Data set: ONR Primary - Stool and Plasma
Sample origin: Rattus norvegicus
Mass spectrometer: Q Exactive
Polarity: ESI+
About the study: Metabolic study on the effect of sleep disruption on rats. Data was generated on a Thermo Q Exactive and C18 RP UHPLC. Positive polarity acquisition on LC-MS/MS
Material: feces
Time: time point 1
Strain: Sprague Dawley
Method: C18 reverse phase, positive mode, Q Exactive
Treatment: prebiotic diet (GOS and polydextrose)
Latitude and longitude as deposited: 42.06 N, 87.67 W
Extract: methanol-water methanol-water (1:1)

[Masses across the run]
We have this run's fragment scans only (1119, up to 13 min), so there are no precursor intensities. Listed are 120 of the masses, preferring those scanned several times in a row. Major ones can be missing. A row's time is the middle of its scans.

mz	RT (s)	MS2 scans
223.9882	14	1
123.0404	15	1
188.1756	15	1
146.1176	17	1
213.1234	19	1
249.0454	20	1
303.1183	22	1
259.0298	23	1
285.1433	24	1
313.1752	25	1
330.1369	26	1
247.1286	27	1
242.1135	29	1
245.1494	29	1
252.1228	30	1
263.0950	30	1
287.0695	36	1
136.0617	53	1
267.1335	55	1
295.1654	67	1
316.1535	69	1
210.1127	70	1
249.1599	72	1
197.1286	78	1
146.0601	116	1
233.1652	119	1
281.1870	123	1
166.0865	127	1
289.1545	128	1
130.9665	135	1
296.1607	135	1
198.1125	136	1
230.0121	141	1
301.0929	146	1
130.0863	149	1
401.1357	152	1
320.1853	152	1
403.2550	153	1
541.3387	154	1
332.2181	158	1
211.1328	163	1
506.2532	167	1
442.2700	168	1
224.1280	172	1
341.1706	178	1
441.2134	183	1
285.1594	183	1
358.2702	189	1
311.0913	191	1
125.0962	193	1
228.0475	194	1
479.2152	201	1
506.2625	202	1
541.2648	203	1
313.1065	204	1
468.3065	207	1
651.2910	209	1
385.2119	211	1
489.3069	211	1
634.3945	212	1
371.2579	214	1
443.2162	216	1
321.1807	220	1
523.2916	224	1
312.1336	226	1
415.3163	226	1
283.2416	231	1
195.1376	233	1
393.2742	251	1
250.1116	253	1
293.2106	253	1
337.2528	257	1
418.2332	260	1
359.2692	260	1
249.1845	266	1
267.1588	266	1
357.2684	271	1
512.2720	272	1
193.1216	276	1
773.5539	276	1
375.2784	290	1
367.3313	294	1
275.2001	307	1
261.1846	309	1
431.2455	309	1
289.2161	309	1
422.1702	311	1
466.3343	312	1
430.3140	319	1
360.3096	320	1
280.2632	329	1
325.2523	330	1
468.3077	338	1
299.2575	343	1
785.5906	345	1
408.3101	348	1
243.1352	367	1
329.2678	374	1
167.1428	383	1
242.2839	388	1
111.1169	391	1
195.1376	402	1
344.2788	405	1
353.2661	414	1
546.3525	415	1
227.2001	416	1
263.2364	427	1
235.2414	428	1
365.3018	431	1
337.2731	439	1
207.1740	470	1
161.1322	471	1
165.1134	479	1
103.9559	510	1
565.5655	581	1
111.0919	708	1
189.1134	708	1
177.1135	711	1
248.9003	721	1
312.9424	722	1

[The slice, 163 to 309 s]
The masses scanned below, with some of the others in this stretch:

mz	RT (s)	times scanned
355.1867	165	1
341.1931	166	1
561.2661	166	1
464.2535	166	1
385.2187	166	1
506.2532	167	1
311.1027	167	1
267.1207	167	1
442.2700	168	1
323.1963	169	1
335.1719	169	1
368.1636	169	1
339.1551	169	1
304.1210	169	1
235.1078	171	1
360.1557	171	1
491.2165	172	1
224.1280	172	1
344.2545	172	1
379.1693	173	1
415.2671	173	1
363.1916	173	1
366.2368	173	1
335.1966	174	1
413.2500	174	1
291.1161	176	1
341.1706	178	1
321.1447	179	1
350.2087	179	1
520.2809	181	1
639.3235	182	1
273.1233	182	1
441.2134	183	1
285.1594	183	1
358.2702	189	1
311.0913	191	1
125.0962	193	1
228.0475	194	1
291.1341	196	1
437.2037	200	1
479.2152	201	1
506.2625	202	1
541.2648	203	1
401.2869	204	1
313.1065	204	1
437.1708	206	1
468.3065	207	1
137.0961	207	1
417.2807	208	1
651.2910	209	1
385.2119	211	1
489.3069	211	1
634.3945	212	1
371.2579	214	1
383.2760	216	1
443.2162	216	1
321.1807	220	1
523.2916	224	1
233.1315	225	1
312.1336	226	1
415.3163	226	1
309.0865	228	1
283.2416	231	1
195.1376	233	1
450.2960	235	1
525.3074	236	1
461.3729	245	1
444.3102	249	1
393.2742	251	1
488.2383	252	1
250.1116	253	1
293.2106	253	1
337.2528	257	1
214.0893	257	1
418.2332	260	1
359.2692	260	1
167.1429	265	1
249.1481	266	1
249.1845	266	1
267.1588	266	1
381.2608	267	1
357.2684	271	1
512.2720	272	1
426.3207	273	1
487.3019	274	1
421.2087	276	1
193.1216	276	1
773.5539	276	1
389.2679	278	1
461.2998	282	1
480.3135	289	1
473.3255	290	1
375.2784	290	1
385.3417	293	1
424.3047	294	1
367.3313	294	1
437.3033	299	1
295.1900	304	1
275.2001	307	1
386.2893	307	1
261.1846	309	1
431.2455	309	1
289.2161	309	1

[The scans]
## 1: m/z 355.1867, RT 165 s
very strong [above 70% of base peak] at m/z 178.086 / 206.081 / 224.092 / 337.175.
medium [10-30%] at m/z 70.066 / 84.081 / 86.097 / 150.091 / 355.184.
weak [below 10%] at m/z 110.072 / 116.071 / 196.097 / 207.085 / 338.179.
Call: Tentative composition C17H27N2O6+. (p = 0.54).
Assigned peaks:
  355.184 C17H27N2O6+ (precursor)
  337.175 C17H25N2O5+ loss of H2O
  224.092 C11H14NO4+ loss of C6H13NO2
  206.081 C11H12NO3+ loss of C6H15NO3
  196.097 C10H14NO3+ loss of C7H13NO3
  178.086 C10H12NO2+ loss of C7H15NO4
  150.091 C9H12NO+
  116.071 C5H10NO2+
  86.097 C5H12N+
  84.081 C5H10N+
  70.066 C4H8N+

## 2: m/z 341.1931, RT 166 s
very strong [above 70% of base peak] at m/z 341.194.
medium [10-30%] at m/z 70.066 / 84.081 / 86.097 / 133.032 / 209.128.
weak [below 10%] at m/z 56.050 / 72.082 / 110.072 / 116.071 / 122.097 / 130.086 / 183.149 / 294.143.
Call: Ranked ion formulas (unconfirmed): C14H25N6O4+, score 0.69. Top candidate: [M+H]+ of C14H24N6O4. If C14H25N6O4+: fragments: 209.128 C11H17N2O2+, 183.149 C10H19N2O+, 130.086 C6H12NO2+, 122.097 C8H12N+, 116.071 C5H10NO2+, 110.072 C5H8N3+, 86.097 C5H12N+, 84.081 C5H10N+, 72.082 C4H10N+, 70.066 C4H8N+, 56.050 C3H6N+.

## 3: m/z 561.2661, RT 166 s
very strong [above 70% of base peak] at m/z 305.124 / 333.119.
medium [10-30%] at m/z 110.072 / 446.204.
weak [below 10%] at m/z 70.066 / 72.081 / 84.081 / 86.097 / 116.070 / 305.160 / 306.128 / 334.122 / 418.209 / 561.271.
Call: Ranked ion formulas (unconfirmed): C26H37N6O8+, score 0.09. Low-mass fragments fit 116.070 C5H10NO2+, 110.072 C5H8N3+, 86.097 C5H12N+, 84.081 C5H10N+, 70.066 C4H8N+.

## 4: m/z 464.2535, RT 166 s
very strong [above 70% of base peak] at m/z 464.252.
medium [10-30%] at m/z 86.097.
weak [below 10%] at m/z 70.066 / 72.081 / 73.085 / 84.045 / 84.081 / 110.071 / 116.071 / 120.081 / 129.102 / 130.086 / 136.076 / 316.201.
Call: Ranked ion formulas (unconfirmed): C27H34N3O4+, score 0.76. Top candidate: [M+H]+ of C27H33N3O4. If C27H34N3O4+: assigned ions: 136.076 C8H10NO+, 130.086 C6H12NO2+, 129.102 C6H13N2O+, 120.081 C8H10N+, 116.071 C5H10NO2+, 110.071 C5H8N3+, 86.097 C5H12N+, 84.081 C5H10N+, 84.045 C4H6NO+, 72.081 C4H10N+, 70.066 C4H8N+.

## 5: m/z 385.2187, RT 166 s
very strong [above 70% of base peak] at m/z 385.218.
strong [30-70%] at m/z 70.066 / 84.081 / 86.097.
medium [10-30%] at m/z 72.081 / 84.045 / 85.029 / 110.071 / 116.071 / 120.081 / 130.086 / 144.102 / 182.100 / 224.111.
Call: Ranked ion formulas (unconfirmed): C16H29N6O5+, score 0.11. Low-mass fragments fit 144.102 C7H14NO2+, 130.086 C6H12NO2+, 120.081 C8H10N+, 116.071 C5H10NO2+, 110.071 C5H8N3+, 86.097 C5H12N+, 84.081 C5H10N+, 84.045 C4H6NO+, 72.081 C4H10N+, 70.066 C4H8N+.

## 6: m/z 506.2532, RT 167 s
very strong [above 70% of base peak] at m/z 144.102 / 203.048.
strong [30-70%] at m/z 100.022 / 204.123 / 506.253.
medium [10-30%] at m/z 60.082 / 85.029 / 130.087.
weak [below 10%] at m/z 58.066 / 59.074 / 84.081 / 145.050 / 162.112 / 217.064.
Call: Low-mass fragments fit 162.112 C7H16NO3+, 145.050 C6H9O4+, 144.102 C7H14NO2+, 130.087 C6H12NO2+, 85.029 C4H5O2+, 84.081 C5H10N+.

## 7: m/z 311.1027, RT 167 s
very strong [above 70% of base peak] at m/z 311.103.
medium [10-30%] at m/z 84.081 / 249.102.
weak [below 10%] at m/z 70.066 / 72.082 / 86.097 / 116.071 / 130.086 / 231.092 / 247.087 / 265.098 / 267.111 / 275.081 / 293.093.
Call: Neutral losses: H2O to 293.093, CH2O2 to 265.098, CH2O2 + H2O to 247.087. Low-mass fragments fit 130.086 C6H12NO2+, 116.071 C5H10NO2+, 86.097 C5H12N+, 84.081 C5H10N+, 70.066 C4H8N+.

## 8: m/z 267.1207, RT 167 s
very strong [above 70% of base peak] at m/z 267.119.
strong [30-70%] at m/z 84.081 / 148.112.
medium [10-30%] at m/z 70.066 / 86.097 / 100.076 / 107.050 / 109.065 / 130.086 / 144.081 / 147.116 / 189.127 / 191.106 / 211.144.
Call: Low-mass fragments fit 148.112 C10H14N+, 144.081 C10H10N+, 130.086 C6H12NO2+, 109.065 C7H9O+, 100.076 C5H10NO+, 86.097 C5H12N+, 84.081 C5H10N+.

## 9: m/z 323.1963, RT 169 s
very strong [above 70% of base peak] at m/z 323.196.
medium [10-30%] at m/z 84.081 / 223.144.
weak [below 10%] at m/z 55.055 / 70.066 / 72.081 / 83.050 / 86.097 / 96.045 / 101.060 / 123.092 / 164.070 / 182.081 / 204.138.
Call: Ranked ion formulas (unconfirmed): C17H27N2O4+, score 0.50. If C17H27N2O4+: peaks explained: 223.144 C12H19N2O2+, 204.138 C13H18NO+, 182.081 C9H12NO3+, 164.070 C9H10NO2+, 123.092 C7H11N2+, 101.060 C5H9O2+, 96.045 C5H6NO+, 86.097 C5H12N+, 84.081 C5H10N+, 83.050 C5H7O+, 72.081 C4H10N+, 70.066 C4H8N+, 55.055 C4H7+.

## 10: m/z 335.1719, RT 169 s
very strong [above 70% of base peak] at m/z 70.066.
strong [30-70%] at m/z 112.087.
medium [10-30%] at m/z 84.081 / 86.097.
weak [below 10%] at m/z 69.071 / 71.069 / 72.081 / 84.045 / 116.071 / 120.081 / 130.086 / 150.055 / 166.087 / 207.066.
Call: Tentative composition C16H23N4O4+. (p = 0.66).
Assigned peaks:
  166.087 C9H12NO2+ loss of C7H11N3O2
  150.055 C8H8NO2+ loss of C8H15N3O2
  130.086 C6H12NO2+
  120.081 C8H10N+
  116.071 C5H10NO2+
  112.087 C5H10N3+
  86.097 C5H12N+
  84.081 C5H10N+
  72.081 C4H10N+
  70.066 C4H8N+

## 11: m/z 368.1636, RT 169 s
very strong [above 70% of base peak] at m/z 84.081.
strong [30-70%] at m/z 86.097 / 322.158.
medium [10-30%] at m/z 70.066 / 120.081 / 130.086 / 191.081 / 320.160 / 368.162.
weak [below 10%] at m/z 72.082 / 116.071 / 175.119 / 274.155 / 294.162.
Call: Neutral losses: CH4S to 320.160. Low-mass fragments fit 130.086 C6H12NO2+, 120.081 C8H10N+, 116.071 C5H10NO2+, 86.097 C5H12N+, 84.081 C5H10N+, 70.066 C4H8N+.

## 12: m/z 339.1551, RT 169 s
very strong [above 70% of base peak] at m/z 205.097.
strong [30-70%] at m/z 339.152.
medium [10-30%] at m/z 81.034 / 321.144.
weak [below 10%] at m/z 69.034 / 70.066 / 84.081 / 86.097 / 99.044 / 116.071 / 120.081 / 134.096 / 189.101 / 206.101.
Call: Ion C16H23N2O6+, likely [M+H]+ of C16H22N2O6; structure open. (p = 0.81).
Assigned peaks:
  339.152 C16H23N2O6+ (precursor)
  321.144 C16H21N2O5+ loss of H2O
  205.097 C11H13N2O2+ loss of C5H10O4
  134.096 C9H12N+
  120.081 C8H10N+
  99.044 C5H7O2+
  86.097 C5H12N+
  84.081 C5H10N+
  81.034 C5H5O+
  70.066 C4H8N+
  69.034 C4H5O+
Possible structures for C16H22N2O6 [M+H]+ (probability):
  Cc1cc2c(cc1C)n(CC(O)C(O)C(O)CO)c(=O)c(=O)n2C (in silico): 17%
  none of these: 83%

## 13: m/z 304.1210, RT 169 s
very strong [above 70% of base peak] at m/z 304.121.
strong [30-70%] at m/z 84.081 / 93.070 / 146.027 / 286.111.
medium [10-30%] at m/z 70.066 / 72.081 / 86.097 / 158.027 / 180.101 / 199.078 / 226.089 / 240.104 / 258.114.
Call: Ion C13H22NO5S+, likely [M+H]+ of C13H21NO5S; structure open. (p = 0.80). Class: Carboxylic acids and derivatives.
Assigned peaks:
  304.121 C13H22NO5S+ (precursor)
  286.111 C13H20NO4S+ loss of H2O
  226.089 C11H16NO2S+ loss of C2H6O3
  199.078 C10H15O2S+ loss of C3H7NO3
  180.101 C10H14NO2+ loss of C3H8O3S
  158.027 C6H8NO2S+ loss of C7H14O3
  146.027 C5H8NO2S+ loss of C8H14O3
  93.070 C7H9+
  86.097 C5H12N+
  84.081 C5H10N+
  72.081 C4H10N+
  70.066 C4H8N+

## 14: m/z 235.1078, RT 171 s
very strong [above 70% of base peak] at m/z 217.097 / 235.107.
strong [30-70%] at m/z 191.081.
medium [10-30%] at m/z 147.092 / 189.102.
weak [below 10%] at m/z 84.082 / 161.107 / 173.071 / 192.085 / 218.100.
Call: Tentatively 4-(2-hydroxyethyl)-6,7-dimethyl-1H-quinoxaline-2,3-dione, Cc1cc2[nH]c(=O)c(=O)n(CCO)c2cc1C (C12H14N2O3, [M+H]+). (p = 0.56).
Assigned peaks:
  235.107 C12H15N2O3+ (precursor)
  217.097 C12H13N2O2+ loss of H2O
  191.081 C10H11N2O2+ loss of C2H4O
  189.102 C11H13N2O+ loss of CH2O2
  173.071 C10H9N2O+ loss of C2H6O2
  161.107 C10H13N2+ loss of C2H2O3
  147.092 C9H11N2+ loss of C3H4O3
Possible structures for C12H14N2O3 [M+H]+ (probability):
  4-(2-hydroxyethyl)-6,7-dimethyl-1H-quinoxaline-2,3-dione, Cc1cc2[nH]c(=O)c(=O)n(CCO)c2cc1C: 56%
  none of these: 44%

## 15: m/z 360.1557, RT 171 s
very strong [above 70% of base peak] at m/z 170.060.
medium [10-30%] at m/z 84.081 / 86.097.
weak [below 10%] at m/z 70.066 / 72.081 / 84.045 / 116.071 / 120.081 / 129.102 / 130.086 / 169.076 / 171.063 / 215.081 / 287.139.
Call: Ranked ion formulas (unconfirmed): C18H22N3O5+, score 0.10. Low-mass fragments fit 86.097 C5H12N+, 84.081 C5H10N+, 72.081 C4H10N+, 70.066 C4H8N+.

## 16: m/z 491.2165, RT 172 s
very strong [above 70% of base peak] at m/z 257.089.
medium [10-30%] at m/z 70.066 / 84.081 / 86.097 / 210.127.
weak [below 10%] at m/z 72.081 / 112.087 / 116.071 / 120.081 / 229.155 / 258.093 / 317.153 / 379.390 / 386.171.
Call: Tentative composition C20H35N4O8S+. The call may need more than this one scan. (p = 0.66).
Assigned peaks:
  386.171 C20H24N3O5+
  317.153 C14H25N2O4S+ loss of C6H10N2O4
  257.089 C9H13N4O5+
  120.081 C8H10N+
  116.071 C5H10NO2+
  86.097 C5H12N+
  84.081 C5H10N+
  72.081 C4H10N+
  70.066 C4H8N+

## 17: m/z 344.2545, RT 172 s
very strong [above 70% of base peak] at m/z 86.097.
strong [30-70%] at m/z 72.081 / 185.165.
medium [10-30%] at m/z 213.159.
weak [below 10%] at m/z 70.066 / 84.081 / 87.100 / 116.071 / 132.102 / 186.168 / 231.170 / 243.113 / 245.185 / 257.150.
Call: Ion C17H34N3O4+, likely [M+H]+ of C17H33N3O4; structure open. (p = 0.98). Class: Polypeptides.
Assigned peaks:
  231.170 C11H23N2O3+ loss of C6H11NO
  213.159 C11H21N2O2+ loss of C6H13NO2
  185.165 C10H21N2O+ loss of C7H13NO3
  132.102 C6H14NO2+
  86.097 C5H12N+
  84.081 C5H10N+
  72.081 C4H10N+
  70.066 C4H8N+
Possible structures for C17H33N3O4 [M+H]+ (probability):
  Val-Ile-Ile, CCC(C)C(NC(=O)C(NC(=O)C(N)C(C)C)C(C)CC)C(=O)O: 6%
  Val-Ile-Leu, CCC(C)C(NC(=O)C(N)C(C)C)C(=O)NC(CC(C)C)C(=O)O: 4%
  Val-Leu-Ile, CCC(C)C(NC(=O)C(CC(C)C)NC(=O)C(N)C(C)C)C(=O)O: 3%
  none of these: 87%

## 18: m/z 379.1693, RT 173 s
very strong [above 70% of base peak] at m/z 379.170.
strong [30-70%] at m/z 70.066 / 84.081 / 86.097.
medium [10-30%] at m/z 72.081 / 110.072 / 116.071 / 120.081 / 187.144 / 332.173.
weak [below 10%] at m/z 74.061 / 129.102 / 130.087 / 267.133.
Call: Low-mass fragments fit 130.087 C6H12NO2+, 120.081 C8H10N+, 116.071 C5H10NO2+, 110.072 C5H8N3+, 86.097 C5H12N+, 84.081 C5H10N+, 72.081 C4H10N+, 70.066 C4H8N+.

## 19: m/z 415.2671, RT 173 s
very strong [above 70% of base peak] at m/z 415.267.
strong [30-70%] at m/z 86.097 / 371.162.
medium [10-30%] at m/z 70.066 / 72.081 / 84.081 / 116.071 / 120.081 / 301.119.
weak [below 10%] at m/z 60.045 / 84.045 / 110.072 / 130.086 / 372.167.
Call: Low-mass fragments fit 130.086 C6H12NO2+, 120.081 C8H10N+, 116.071 C5H10NO2+, 110.072 C5H8N3+, 86.097 C5H12N+, 84.081 C5H10N+, 84.045 C4H6NO+, 72.081 C4H10N+, 70.066 C4H8N+.

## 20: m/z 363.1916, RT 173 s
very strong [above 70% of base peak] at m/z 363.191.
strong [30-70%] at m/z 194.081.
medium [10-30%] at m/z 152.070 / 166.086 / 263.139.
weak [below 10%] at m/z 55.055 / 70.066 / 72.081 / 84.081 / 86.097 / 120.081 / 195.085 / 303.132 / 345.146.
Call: Ranked ion formulas (unconfirmed): C19H27N2O5+, score 0.21. Low-mass fragments fit 120.081 C8H10N+, 86.097 C5H12N+, 84.081 C5H10N+, 72.081 C4H10N+, 70.066 C4H8N+.

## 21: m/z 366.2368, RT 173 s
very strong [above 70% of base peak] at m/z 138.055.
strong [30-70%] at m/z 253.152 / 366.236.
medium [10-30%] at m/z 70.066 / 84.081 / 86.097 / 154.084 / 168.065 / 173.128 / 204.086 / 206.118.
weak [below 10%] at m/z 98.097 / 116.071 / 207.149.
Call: Elutes with scan 17, and the two masses fit one molecule, C17H33N3O4, as [M+H]+ there and [M+Na]+ here. From this scan alone: Low-mass fragments fit 138.055 C7H8NO2+, 116.071 C5H10NO2+, 98.097 C6H12N+, 86.097 C5H12N+, 84.081 C5H10N+, 70.066 C4H8N+.

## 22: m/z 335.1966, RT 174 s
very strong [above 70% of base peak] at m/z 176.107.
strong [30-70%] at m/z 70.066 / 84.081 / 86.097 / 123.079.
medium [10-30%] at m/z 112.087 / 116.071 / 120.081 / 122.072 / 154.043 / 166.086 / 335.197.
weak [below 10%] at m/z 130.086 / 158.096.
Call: Low-mass fragments fit 158.096 C11H12N+, 130.086 C6H12NO2+, 122.072 C6H8N3+, 120.081 C8H10N+, 116.071 C5H10NO2+, 112.087 C5H10N3+, 86.097 C5H12N+, 84.081 C5H10N+, 70.066 C4H8N+.

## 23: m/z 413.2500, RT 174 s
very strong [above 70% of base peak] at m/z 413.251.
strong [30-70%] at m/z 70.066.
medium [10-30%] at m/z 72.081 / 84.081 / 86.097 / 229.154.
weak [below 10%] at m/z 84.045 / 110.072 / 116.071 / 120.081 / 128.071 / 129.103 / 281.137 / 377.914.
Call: Ranked ion formulas (unconfirmed): C18H33N6O5+, score 0.21. Low-mass fragments fit 129.103 C6H13N2O+, 128.071 C6H10NO2+, 120.081 C8H10N+, 116.071 C5H10NO2+, 110.072 C5H8N3+, 86.097 C5H12N+, 84.081 C5H10N+, 72.081 C4H10N+, 70.066 C4H8N+.

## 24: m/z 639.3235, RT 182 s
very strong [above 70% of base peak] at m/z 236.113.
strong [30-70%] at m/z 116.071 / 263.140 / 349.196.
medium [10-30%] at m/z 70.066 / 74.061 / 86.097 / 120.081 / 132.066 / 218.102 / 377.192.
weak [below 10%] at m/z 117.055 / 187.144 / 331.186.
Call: Ion C30H47N4O11+, likely [M+H]+ of C30H46N4O11; structure open. (p = 0.96). Class: Carboxylic acids and derivatives.
Assigned peaks:
  377.192 C16H29N2O8+
  331.186 C15H27N2O6+
  263.140 C14H19N2O3+
  236.113 C9H18NO6+
  218.102 C9H16NO5+
  187.144 C9H19N2O2+
  132.066 C5H10NO3+
  120.081 C8H10N+
  117.055 C5H9O3+
  116.071 C5H10NO2+
  86.097 C5H12N+
  74.061 C3H8NO+
  70.066 C4H8N+
Possible structures for C30H46N4O11 [M+H]+ (probability):
  CC(C)CC(NC(=O)C(NCC(=O)C(O)C(O)C(O)CO)C(C)O)C(=O)NC(Cc1ccccc1)C(=O)N1CCCC1C(=O)O (in silico): 7%
  CCC(C)C(NC(=O)C(NCC(=O)C(O)C(O)C(O)CO)C(C)O)C(=O)NC(Cc1ccccc1)C(=O)N1CCCC1C(=O)O (in silico): 7%
  none of these: 86%

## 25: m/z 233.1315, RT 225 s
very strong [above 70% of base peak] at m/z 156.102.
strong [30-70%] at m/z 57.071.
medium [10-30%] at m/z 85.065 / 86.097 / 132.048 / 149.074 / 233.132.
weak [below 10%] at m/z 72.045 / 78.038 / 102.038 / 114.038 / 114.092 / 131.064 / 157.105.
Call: Ion C10H21N2O2S+, likely [M+H]+ of C10H20N2O2S; structure open. (p = 0.99). Class: Carboxylic acids and derivatives.
Assigned peaks:
  233.132 C10H21N2O2S+ (precursor)
  156.102 C8H14NO2+ loss of C2H7NS
  149.074 C5H13N2OS+ loss of C5H8O
  132.048 C5H10NOS+ loss of C5H11NO
  131.064 C5H11N2S+ loss of C5H10O2
  114.092 C6H12NO+ loss of C4H9NOS
  114.038 C5H8NS+ loss of C5H13NO2
  102.038 C4H8NS+ loss of C6H13NO2
  86.097 C5H12N+ loss of C5H9NO2S
  85.065 C5H9O+ loss of C5H12N2OS
  78.038 C2H8NS+ loss of C8H13NO2
  72.045 C3H6NO+ loss of C7H15NOS
  57.071 C4H9+ loss of C6H12N2O2S
Possible structures for C10H20N2O2S [M+H]+ (probability):
  CCC(C)C(=O)NCCC(=O)NCCS (in silico): 15%
  none of these: 85%

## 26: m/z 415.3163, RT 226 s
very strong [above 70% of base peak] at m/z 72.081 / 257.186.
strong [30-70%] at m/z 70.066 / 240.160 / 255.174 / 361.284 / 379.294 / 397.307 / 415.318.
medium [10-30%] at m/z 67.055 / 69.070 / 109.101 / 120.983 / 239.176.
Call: Ion C22H43N2O5+, likely [M+H]+ of C22H42N2O5; structure open. (p = 0.82).
Assigned peaks:
  415.318 C22H43N2O5+ (precursor)
  397.307 C22H41N2O4+ loss of H2O
  361.284 C22H37N2O2+ loss of 3 H2O
  257.186 C13H25N2O3+ loss of C9H18O2
  240.160 C13H22NO3+ loss of C9H21NO2
  239.176 C13H23N2O2+ loss of C9H20O3
  109.101 C8H13+
  72.081 C4H10N+
  70.066 C4H8N+
  69.070 C5H9+
  67.055 C5H7+

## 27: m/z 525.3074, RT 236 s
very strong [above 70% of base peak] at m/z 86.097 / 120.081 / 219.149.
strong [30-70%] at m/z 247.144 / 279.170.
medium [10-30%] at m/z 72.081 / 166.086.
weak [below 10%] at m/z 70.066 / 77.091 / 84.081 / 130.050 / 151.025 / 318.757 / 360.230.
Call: Ion C29H41N4O5+, likely [M+H]+ of C29H40N4O5; structure open. (p = 0.96).
Assigned peaks:
  247.144 C14H19N2O2+
  219.149 C13H19N2O+
  166.086 C9H12NO2+
  151.025 C5H3N4O2+
  130.050 C5H8NO3+
  120.081 C8H10N+
  86.097 C5H12N+
  84.081 C5H10N+
  72.081 C4H10N+
  70.066 C4H8N+
Possible structures for C29H40N4O5 [M+H]+ (probability):
  CC(C)CC(NC(=O)C(NC(=O)C(N)Cc1ccccc1)C(C)C)C(=O)NC(Cc1ccccc1)C(=O)O (in silico): 18%
  CCC(C)C(NC(=O)C(NC(=O)C(N)Cc1ccccc1)C(C)C)C(=O)NC(Cc1ccccc1)C(=O)O (in silico): 5%
  none of these: 77%

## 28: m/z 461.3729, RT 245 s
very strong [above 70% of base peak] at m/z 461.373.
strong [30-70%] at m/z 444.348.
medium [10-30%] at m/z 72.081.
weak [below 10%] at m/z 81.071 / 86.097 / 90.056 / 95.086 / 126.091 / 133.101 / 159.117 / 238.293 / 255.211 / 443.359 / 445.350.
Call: Composition C28H49N2O3+; not identified further. (p = 0.99). Class: Steroids and steroid derivatives.
Assigned peaks:
  461.373 C28H49N2O3+ (precursor)
  444.348 C28H46NO3+ loss of NH3
  255.211 C19H27+
  159.117 C12H15+
  133.101 C10H13+
  126.091 C7H12NO+
  95.086 C7H11+
  90.056 C3H8NO2+
  86.097 C5H12N+
  81.071 C6H9+
  72.081 C4H10N+
Possible structures for C28H48N2O3 [M+H]+ (probability):
  CC(=CCC(=O)NCCCCN)C1CCC2C3C(O)CC4CC(O)CCC4(C)C3CCC12C (in silico): 18%
  none of these: 82%

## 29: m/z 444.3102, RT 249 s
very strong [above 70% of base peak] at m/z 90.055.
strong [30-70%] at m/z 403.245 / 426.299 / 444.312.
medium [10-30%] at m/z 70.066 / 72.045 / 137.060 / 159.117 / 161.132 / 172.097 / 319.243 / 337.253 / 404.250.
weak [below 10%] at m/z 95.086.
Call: Composition C27H42NO4+; not identified further. (p = 1.00). Class: Steroids and steroid derivatives.
Assigned peaks:
  444.312 C27H42NO4+ (precursor)
  337.253 C24H33O+ loss of C3H9NO3
  319.243 C24H31+
  172.097 C8H14NO3+
  161.132 C12H17+
  159.117 C12H15+
  137.060 C8H9O2+
  95.086 C7H11+
  90.055 C3H8NO2+
  72.045 C3H6NO+
  70.066 C4H8N+

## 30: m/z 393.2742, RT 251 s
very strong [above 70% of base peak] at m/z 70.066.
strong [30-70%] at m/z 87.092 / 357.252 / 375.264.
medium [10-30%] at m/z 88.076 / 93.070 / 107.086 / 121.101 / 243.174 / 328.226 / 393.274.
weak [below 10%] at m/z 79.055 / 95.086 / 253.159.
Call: Ion C22H37N2O4+, likely [M+H]+ of C22H36N2O4; structure open. (p = 0.84).
Assigned peaks:
  393.274 C22H37N2O4+ (precursor)
  375.264 C22H35N2O3+ loss of H2O
  328.226 C21H30NO2+
  121.101 C9H13+
  107.086 C8H11+
  95.086 C7H11+
  93.070 C7H9+
  88.076 C4H10NO+
  87.092 C4H11N2+
  79.055 C6H7+
  70.066 C4H8N+

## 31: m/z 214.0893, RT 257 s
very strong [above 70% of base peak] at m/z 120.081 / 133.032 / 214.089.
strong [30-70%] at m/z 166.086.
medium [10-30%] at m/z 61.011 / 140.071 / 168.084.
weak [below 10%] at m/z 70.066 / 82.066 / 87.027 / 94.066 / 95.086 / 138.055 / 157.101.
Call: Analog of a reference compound (CSCCC(NCCCc1ccccc1)C(=O)O); mass difference -54.0470, -C4H6. (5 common, 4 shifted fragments) Likely C10H15NO2S, observed as [M+H]+. Treat the relationship as a lead only.
Assigned peaks:
  214.089 C10H16NO2S+ (precursor)
  168.084 C9H14NS+ loss of CH2O2
  166.086 C9H12NO2+ loss of CH4S
  133.032 C5H9O2S+ loss of C5H7N
  120.081 C8H10N+ loss of C2H6O2S
  87.027 C4H7S+ loss of C6H9NO2
  82.066 C5H8N+ loss of C5H8O2S
  70.066 C4H8N+ loss of C6H8O2S
  61.011 C2H5S+ loss of C8H11NO2

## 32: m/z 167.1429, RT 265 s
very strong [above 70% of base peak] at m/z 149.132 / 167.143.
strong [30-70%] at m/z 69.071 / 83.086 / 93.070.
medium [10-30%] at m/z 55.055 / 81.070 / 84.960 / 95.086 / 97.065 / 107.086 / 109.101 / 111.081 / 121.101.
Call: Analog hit: Citronellic acid | CC(C)=CCCC(C)CC(=O)O | [M+H-H2O]+ | delta +14.0157 | +CH2. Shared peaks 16, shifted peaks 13. Ion formula C11H19O+. Most simply one more CH2 (methylated form or homolog), position undetermined. The link is tentative.
Assigned peaks:
  167.143 C11H19O+ (precursor)
  149.132 C11H17+ loss of H2O
  121.101 C9H13+ loss of C2H6O
  111.081 C7H11O+ loss of C4H8
  109.101 C8H13+ loss of C3H6O
  107.086 C8H11+ loss of C3H8O
  97.065 C6H9O+ loss of C5H10
  95.086 C7H11+ loss of C4H8O
  93.070 C7H9+ loss of C4H10O
  83.086 C6H11+ loss of C5H8O
  81.070 C6H9+ loss of C5H10O
  69.071 C5H9+ loss of C6H10O
  55.055 C4H7+ loss of C7H12O

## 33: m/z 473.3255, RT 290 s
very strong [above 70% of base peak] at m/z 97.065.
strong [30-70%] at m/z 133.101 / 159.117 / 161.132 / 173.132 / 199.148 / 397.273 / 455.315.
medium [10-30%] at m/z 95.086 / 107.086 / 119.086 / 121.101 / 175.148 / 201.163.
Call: Composition C29H45O5+; not identified further. (p = 1.00).
Assigned peaks:
  455.315 C29H43O4+ loss of H2O
  397.273 C26H37O3+ loss of C3H8O2
  201.163 C15H21+
  199.148 C15H19+
  175.148 C13H19+
  173.132 C13H17+
  161.132 C12H17+
  159.117 C12H15+
  133.101 C10H13+
  121.101 C9H13+
  119.086 C9H11+
  107.086 C8H11+
  97.065 C6H9O+
  95.086 C7H11+

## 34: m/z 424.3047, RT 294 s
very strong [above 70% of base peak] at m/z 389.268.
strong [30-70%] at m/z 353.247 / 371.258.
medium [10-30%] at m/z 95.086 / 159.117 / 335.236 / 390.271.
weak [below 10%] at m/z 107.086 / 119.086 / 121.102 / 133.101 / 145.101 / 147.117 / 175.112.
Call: Composition C24H42NO5+; not identified further. (p = 1.00). Class: Steroids and steroid derivatives.
Assigned peaks:
  389.268 C24H37O4+ loss of H2O + NH3
  371.258 C24H35O3+ loss of 2 H2O + NH3
  353.247 C24H33O2+
  335.236 C24H31O+
  175.112 C12H15O+
  159.117 C12H15+
  147.117 C11H15+
  145.101 C11H13+
  133.101 C10H13+
  121.102 C9H13+
  119.086 C9H11+
  107.086 C8H11+
  95.086 C7H11+

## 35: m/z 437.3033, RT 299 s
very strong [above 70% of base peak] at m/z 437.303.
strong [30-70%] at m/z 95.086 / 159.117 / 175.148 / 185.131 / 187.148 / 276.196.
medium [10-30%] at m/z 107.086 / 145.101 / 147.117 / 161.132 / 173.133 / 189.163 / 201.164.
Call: Composition C29H41O3+; not identified further. (p = 1.00).
Assigned peaks:
  437.303 C29H41O3+ (precursor)
  201.164 C15H21+
  189.163 C14H21+
  187.148 C14H19+
  175.148 C13H19+
  173.133 C13H17+
  161.132 C12H17+
  159.117 C12H15+
  147.117 C11H15+
  145.101 C11H13+
  107.086 C8H11+
  95.086 C7H11+

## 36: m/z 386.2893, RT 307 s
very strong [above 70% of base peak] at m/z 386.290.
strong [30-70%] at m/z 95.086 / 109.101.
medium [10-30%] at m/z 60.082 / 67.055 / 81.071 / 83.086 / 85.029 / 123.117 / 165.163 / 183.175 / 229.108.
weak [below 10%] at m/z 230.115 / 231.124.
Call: Composition C21H40NO5+; not identified further. (p = 1.00).
Assigned peaks:
  386.290 C21H40NO5+ (precursor)
  231.124 C11H19O5+ loss of C10H21N
  229.108 C11H17O5+ loss of C10H23N
  183.175 C12H23O+
  123.117 C9H15+
  109.101 C8H13+
  95.086 C7H11+
  85.029 C4H5O2+
  83.086 C6H11+
  81.071 C6H9+
  67.055 C5H7+
  60.082 C3H10N+

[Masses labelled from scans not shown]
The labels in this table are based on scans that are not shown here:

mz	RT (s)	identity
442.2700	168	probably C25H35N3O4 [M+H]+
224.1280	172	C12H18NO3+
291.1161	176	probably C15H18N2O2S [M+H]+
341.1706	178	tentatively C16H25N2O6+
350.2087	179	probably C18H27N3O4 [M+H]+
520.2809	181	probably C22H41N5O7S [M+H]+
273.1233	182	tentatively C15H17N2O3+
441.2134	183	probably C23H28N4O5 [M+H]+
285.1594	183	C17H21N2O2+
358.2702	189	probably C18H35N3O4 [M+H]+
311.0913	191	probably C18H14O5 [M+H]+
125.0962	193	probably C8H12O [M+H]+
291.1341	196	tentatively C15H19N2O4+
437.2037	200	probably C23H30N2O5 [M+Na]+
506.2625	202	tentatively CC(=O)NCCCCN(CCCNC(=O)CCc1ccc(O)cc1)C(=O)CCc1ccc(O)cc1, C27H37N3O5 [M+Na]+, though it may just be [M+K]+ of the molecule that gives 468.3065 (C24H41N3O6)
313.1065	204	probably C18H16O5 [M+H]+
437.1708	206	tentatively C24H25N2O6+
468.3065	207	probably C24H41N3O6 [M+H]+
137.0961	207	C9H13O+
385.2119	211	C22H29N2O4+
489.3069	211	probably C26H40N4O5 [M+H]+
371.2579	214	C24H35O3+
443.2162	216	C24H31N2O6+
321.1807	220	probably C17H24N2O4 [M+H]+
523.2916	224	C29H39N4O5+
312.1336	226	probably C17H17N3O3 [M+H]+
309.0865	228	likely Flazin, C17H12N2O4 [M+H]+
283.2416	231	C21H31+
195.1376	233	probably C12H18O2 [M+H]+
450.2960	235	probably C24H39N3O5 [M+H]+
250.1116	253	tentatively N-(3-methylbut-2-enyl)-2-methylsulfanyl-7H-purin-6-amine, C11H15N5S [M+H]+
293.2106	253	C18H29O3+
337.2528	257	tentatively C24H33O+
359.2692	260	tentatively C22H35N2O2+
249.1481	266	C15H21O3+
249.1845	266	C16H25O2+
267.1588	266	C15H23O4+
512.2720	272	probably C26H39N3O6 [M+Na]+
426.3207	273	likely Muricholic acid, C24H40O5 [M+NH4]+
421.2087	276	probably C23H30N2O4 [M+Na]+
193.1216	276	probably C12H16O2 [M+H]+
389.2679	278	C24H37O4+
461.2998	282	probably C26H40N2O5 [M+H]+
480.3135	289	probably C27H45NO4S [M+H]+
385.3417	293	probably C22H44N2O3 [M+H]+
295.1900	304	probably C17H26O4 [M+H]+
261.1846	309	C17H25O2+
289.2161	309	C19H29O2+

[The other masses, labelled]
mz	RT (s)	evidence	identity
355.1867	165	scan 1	tentatively C17H27N2O6+
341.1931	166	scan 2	unlabelled
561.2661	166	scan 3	unlabelled
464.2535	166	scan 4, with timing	probably [M+Na]+ of the molecule that gives 442.2700 (C25H35N3O4)
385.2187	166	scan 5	unlabelled
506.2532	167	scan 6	unlabelled
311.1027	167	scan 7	unlabelled
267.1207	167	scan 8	unlabelled
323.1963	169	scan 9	unlabelled
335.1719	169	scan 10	tentatively C16H23N4O4+
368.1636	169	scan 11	unlabelled
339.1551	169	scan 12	probably C16H22N2O6 [M+H]+
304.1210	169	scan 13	probably C13H21NO5S [M+H]+
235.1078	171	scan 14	tentatively 4-(2-hydroxyethyl)-6,7-dimethyl-1H-quinoxaline-2,3-dione, C12H14N2O3 [M+H]+
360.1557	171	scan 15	unlabelled
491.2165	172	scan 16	tentatively C20H35N4O8S+
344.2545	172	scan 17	probably C17H33N3O4 [M+H]+
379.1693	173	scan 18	unlabelled
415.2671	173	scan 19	unlabelled
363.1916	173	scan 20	unlabelled
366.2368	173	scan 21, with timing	probably [M+Na]+ of the molecule that gives 344.2545 (C17H33N3O4)
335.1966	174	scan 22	unlabelled
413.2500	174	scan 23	unlabelled
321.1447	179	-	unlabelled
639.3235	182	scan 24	probably C30H46N4O11 [M+H]+
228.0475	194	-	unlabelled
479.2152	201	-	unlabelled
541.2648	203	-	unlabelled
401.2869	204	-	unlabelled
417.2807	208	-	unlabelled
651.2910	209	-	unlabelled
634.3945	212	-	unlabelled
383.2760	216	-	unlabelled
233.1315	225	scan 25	probably C10H20N2O2S [M+H]+
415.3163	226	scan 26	probably C22H42N2O5 [M+H]+
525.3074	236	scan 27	probably C29H40N4O5 [M+H]+
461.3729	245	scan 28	C28H49N2O3+
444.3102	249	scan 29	C27H42NO4+
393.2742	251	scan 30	probably C22H36N2O4 [M+H]+
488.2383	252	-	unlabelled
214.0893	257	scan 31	probably C10H15NO2S [M+H]+
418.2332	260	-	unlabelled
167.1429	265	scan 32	C11H19O+
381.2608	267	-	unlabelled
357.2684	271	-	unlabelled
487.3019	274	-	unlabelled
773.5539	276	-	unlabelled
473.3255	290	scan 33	C29H45O5+
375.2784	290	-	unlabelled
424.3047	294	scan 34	C24H42NO5+
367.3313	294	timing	probably [M+H-H2O]+ of the molecule that gives 385.3417 (C22H44N2O3)
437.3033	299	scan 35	C29H41O3+
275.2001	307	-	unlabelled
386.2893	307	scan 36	C21H40NO5+
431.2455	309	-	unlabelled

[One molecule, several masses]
- At 168 s, 2 masses probably come from one molecule, C25H35N3O4: 442.2700 [M+H]+ and 464.2535 [M+Na]+.
- At 172 s, 2 masses probably come from one molecule, C17H33N3O4: 344.2545 [M+H]+ and 366.2368 [M+Na]+.
- At 293 s, 2 masses probably come from one molecule, C22H44N2O3: 385.3417 [M+H]+ and 367.3313 [M+H-H2O]+.